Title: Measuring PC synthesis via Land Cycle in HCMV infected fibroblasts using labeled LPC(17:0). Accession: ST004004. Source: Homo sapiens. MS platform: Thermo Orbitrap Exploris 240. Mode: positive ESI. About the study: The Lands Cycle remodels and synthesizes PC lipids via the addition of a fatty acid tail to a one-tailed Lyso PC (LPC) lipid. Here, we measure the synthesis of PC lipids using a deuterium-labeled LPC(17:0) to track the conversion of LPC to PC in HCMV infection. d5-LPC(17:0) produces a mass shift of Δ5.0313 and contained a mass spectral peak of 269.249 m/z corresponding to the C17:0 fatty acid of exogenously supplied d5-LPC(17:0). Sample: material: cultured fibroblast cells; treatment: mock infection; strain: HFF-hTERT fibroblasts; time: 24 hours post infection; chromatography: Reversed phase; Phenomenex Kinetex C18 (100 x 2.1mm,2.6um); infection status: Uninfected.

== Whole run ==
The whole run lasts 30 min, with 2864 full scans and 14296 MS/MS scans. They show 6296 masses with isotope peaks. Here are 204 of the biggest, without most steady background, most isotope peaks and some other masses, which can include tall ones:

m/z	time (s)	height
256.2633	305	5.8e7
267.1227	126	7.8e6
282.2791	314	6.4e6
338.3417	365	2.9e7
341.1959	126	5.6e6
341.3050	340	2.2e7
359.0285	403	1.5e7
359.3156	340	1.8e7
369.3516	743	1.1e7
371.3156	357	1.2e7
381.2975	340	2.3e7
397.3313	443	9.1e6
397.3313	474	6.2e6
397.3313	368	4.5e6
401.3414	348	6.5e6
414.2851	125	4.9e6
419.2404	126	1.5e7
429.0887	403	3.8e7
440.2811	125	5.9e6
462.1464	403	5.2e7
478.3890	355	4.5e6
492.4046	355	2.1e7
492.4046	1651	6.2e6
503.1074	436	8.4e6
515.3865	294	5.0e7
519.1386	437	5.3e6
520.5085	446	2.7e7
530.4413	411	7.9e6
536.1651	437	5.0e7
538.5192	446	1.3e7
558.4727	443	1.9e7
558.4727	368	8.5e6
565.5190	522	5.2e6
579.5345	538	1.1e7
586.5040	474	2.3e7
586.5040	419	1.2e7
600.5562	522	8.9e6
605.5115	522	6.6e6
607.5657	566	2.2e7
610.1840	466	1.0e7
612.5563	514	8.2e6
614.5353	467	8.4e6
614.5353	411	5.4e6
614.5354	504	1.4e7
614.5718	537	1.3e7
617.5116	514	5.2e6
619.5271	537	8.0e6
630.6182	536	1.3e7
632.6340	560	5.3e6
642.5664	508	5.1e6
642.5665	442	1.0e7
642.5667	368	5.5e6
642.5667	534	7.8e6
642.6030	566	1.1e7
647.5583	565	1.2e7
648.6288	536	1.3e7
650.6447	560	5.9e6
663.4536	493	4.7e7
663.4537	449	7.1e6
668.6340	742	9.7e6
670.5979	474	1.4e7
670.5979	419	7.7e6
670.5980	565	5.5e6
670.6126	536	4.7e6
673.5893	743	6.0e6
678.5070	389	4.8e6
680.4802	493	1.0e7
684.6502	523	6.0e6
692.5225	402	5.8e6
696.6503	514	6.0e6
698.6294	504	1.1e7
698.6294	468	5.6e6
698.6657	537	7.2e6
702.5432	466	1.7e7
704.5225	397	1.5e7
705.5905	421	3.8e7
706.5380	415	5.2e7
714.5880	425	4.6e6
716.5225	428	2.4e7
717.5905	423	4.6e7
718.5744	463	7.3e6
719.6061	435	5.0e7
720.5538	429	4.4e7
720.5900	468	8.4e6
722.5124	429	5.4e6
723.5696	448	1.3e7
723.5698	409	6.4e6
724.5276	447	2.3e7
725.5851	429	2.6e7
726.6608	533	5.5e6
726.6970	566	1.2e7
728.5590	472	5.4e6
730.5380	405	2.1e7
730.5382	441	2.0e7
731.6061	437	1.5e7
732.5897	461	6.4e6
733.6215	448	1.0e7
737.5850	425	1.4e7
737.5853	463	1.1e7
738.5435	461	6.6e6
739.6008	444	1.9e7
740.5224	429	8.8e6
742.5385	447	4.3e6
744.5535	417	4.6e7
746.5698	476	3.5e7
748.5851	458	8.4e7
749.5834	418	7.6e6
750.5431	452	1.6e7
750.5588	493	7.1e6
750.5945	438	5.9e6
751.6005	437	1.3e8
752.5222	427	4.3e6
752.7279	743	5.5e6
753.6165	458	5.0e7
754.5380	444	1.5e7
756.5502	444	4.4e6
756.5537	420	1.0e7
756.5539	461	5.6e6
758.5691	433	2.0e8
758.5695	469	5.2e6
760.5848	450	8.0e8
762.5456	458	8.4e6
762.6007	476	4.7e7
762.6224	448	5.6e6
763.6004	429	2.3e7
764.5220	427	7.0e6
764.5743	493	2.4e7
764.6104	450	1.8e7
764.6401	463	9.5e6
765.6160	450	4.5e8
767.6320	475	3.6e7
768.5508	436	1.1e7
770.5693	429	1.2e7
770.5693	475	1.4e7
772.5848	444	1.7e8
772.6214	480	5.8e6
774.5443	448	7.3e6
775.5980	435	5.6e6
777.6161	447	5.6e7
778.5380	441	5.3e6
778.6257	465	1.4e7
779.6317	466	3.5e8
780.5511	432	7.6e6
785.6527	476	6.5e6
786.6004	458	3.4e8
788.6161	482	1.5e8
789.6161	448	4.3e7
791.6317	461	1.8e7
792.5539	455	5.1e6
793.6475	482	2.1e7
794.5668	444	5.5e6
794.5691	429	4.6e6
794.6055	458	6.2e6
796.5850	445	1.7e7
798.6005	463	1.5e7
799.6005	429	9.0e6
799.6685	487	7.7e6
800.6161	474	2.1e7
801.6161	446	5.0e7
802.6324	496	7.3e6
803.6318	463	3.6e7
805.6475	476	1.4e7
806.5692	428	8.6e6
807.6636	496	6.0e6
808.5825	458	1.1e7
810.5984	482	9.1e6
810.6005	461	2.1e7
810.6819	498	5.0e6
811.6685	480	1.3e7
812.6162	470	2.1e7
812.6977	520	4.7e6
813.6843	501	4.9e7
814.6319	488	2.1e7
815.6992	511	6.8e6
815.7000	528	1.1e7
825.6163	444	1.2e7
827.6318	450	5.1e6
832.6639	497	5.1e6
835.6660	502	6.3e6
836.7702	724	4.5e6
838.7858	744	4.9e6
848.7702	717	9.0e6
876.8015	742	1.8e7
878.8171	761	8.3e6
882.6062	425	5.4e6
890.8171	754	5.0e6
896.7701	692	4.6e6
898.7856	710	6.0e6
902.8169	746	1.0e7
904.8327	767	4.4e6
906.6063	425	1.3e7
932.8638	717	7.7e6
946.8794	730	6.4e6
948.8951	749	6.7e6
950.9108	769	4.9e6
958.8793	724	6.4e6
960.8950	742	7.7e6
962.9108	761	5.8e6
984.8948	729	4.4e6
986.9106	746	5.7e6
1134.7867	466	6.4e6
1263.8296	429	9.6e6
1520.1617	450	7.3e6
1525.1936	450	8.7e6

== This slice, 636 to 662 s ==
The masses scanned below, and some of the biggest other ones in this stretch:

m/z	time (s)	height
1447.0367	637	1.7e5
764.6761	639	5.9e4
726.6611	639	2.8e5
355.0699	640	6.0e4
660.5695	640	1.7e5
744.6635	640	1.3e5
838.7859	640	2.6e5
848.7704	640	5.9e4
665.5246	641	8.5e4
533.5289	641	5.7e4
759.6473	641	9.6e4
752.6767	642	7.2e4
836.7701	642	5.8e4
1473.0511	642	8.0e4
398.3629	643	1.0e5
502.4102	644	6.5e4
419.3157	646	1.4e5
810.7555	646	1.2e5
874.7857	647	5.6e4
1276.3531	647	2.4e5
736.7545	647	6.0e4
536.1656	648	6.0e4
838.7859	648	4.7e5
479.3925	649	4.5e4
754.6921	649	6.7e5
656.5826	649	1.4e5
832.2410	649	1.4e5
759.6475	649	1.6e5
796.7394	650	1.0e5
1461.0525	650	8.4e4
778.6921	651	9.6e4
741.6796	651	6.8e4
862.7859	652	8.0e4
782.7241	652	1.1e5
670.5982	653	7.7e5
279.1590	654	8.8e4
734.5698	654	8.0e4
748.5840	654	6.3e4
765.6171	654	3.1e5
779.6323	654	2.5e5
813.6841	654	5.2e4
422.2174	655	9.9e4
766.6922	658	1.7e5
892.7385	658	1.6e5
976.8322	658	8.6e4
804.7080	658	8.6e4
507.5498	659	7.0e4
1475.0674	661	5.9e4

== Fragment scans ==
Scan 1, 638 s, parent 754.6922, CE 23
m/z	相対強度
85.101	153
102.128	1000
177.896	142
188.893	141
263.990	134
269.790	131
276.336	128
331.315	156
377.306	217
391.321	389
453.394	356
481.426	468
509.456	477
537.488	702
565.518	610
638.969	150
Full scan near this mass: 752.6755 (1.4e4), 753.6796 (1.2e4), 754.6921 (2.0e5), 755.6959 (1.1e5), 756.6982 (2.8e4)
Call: Composition C46H92NO6+; not identified further. Likely class: Glycerolipids.
Peak assignments:
  565.518 C36H69O4+
  537.488 C34H65O4+
  509.456 C32H61O4+
  481.426 C30H57O4+
  453.394 C28H53O4+
  391.321 C25H43O3+
  377.306 C24H41O3+
  85.101 C6H13+

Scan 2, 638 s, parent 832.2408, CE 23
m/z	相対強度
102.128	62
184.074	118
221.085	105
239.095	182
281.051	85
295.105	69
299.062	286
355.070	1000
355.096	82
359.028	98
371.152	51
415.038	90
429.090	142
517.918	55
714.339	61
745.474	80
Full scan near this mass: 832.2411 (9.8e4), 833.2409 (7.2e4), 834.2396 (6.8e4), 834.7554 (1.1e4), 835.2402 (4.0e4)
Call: Reads as siloxane background ion.

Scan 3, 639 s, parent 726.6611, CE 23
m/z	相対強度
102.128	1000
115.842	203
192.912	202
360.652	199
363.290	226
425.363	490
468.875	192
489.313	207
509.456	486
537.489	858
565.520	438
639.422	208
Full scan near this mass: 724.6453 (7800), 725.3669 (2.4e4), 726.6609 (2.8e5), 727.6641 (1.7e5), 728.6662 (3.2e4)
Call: Composition C44H88NO6+; not identified further. Likely class: Glycerolipids.
Peak assignments:
  565.520 C36H69O4+
  537.489 C34H65O4+
  509.456 C32H61O4+
  425.363 C26H49O4+
  363.290 C23H39O3+

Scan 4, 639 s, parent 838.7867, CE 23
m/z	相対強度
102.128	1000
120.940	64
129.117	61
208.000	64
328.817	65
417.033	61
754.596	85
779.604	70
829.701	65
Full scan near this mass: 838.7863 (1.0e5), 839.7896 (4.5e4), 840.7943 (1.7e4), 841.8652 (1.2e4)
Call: Tentative composition C52H104NO6+.

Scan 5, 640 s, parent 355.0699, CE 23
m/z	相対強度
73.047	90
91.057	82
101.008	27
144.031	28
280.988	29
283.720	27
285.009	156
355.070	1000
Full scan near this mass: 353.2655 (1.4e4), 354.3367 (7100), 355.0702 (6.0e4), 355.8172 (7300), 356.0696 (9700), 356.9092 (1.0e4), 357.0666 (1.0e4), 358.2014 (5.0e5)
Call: Reads as siloxane background ion.

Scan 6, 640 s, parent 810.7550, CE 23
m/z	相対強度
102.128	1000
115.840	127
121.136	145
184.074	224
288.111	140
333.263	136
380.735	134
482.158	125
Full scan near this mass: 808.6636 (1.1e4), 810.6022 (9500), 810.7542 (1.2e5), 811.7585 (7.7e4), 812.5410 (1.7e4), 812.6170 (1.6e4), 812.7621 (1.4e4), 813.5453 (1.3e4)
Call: Tentative composition C50H100NO6+.
Peak assignments:
  333.263 C18H37O5+
  102.128 C6H16N+

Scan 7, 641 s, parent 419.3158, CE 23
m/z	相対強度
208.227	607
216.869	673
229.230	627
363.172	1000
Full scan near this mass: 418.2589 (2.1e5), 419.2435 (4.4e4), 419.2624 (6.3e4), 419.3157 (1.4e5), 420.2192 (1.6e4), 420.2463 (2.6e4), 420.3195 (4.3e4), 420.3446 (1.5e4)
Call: Tentative composition C26H43O4+. This scan alone may not settle the call. Some main peaks are unassigned, so the spectrum may be mixed.

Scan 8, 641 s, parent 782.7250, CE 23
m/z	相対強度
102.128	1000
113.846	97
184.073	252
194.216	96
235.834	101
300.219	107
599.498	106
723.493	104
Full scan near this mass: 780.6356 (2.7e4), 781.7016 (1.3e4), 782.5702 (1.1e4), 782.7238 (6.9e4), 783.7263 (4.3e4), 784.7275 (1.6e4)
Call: Tentative composition C48H96NO6+. This scan alone may not settle the call.

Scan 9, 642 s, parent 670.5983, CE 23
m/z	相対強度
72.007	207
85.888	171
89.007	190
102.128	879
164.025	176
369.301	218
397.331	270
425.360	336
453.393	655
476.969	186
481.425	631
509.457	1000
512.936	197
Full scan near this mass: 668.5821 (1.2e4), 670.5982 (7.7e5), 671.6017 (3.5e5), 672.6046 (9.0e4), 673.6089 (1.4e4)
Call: Composition C40H80NO6+; not identified further. Likely class: Glycerolipids.
Peak assignments:
  509.457 C32H61O4+
  481.425 C30H57O4+
  453.393 C28H53O4+
  397.331 C24H45O4+

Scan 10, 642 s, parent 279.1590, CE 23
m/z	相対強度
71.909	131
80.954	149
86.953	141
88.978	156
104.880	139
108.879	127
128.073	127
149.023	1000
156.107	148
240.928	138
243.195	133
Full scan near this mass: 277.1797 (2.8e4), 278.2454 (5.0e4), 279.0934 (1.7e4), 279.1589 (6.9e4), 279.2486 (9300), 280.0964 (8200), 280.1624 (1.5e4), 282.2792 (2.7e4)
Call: Likely formula C16H22O4 ([M+H]+, ion C16H23O4+).

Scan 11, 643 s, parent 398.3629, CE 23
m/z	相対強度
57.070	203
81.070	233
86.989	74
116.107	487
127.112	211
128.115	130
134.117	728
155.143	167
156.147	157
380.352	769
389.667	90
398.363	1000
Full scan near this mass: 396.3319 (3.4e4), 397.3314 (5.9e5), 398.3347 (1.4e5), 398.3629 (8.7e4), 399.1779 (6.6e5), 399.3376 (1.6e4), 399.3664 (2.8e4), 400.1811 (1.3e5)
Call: A weak lead: FA 18:1 amide of diisopropanolamine, C24H47NO3, [M+H]+. The spectrum may be mixed.
Peak assignments:
  398.363 precursor
  380.352 C24H46NO2+
  155.143 C10H19O+
  134.117 C6H16NO2+
  127.112 C8H15O+
  116.107 C6H14NO+
  81.070 C6H9+
  57.070 C4H9+

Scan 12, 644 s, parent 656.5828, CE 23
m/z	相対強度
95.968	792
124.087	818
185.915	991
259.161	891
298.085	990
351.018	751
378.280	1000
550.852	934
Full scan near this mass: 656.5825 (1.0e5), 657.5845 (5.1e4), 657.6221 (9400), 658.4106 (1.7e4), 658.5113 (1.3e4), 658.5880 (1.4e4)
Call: Tentative composition C39H78NO6+. This scan alone may not settle the call. Some main peaks are unassigned, so the spectrum may be mixed.

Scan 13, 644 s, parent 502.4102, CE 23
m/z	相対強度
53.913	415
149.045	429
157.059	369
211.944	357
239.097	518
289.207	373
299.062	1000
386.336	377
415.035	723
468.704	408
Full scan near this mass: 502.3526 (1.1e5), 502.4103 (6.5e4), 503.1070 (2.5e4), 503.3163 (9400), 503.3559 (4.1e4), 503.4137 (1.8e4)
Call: Reads as siloxane background ion. This scan alone may not settle the call. The spectrum may be mixed.

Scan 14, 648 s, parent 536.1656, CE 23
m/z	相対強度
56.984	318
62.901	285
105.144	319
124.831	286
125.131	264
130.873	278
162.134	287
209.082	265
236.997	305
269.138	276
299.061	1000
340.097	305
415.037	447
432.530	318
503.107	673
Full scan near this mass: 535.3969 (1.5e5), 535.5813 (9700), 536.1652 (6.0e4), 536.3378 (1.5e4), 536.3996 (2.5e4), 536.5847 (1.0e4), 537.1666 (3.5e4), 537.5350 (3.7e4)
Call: Reads as siloxane background ion. This scan alone may not settle the call. The spectrum may be mixed.

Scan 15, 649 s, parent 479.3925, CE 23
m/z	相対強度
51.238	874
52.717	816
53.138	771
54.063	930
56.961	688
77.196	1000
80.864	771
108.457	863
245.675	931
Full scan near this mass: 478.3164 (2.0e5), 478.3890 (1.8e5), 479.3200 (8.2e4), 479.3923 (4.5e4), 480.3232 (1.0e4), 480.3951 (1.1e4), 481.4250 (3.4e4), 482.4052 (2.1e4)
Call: Tentative composition C29H52NO4+. The selected precursor is its M+1 isotope peak. The spectrum may be mixed.

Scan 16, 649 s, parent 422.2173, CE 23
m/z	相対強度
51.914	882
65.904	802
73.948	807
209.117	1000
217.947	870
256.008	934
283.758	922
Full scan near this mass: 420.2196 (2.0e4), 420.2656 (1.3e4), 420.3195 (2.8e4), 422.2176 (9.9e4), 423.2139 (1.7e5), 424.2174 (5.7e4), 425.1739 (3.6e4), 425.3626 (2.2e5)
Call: Tentative composition C22H32NO7+. Some main peaks are unassigned, so the spectrum may be mixed.

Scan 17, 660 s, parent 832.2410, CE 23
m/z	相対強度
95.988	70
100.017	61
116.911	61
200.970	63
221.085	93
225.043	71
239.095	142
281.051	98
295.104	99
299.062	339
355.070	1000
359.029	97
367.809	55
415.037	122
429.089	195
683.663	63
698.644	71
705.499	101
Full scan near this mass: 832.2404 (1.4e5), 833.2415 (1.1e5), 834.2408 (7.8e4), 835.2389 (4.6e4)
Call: Reads as siloxane background ion.

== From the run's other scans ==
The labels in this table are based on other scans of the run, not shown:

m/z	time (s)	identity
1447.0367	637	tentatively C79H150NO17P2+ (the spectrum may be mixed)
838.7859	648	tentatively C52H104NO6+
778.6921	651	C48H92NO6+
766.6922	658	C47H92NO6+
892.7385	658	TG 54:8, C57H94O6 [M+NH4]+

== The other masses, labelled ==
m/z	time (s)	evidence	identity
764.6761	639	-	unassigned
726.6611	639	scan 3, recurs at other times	C44H88NO6+ (perhaps background, or a peak's tail)
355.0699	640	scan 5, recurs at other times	probably a siloxane background ion (perhaps background, or a peak's tail)
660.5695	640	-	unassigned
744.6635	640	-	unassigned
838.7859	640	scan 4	tentatively C52H104NO6+
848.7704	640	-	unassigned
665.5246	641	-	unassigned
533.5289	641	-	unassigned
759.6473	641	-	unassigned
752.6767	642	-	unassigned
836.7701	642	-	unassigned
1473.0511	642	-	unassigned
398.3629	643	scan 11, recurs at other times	tentatively FA 18:1 amide of diisopropanolamine, C24H47NO3 [M+H]+ (the spectrum may be mixed), usually a lab contaminant (perhaps background, or a peak's tail)
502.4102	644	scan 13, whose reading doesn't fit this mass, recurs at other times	unassigned (perhaps background, or a peak's tail)
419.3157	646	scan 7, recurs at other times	tentatively C26H43O4+ (the spectrum may be mixed) (perhaps background, or a peak's tail)
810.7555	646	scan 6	tentatively C50H100NO6+
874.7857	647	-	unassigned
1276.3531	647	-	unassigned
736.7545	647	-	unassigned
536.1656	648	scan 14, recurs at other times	probably a siloxane background ion (perhaps background, or a peak's tail)
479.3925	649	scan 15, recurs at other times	perhaps an isotope peak of C29H52NO4+ (perhaps background, or a peak's tail)
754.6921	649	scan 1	C46H92NO6+
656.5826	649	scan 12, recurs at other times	tentatively C39H78NO6+ (the spectrum may be mixed) (perhaps background, or a peak's tail)
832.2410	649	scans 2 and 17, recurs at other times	probably a siloxane background ion (perhaps background, or a peak's tail)
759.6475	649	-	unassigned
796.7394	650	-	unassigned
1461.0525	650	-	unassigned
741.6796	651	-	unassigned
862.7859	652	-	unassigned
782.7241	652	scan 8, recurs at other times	tentatively C48H96NO6+ (perhaps background, or a peak's tail)
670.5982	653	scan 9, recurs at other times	C40H80NO6+ (perhaps background, or a peak's tail)
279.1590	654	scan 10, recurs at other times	probably C16H22O4 [M+H]+ (perhaps background, or a peak's tail)
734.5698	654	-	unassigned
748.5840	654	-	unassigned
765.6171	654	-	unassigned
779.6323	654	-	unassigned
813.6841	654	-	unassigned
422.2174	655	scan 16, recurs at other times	tentatively C22H32NO7+ (the spectrum may be mixed) (perhaps background, or a peak's tail)
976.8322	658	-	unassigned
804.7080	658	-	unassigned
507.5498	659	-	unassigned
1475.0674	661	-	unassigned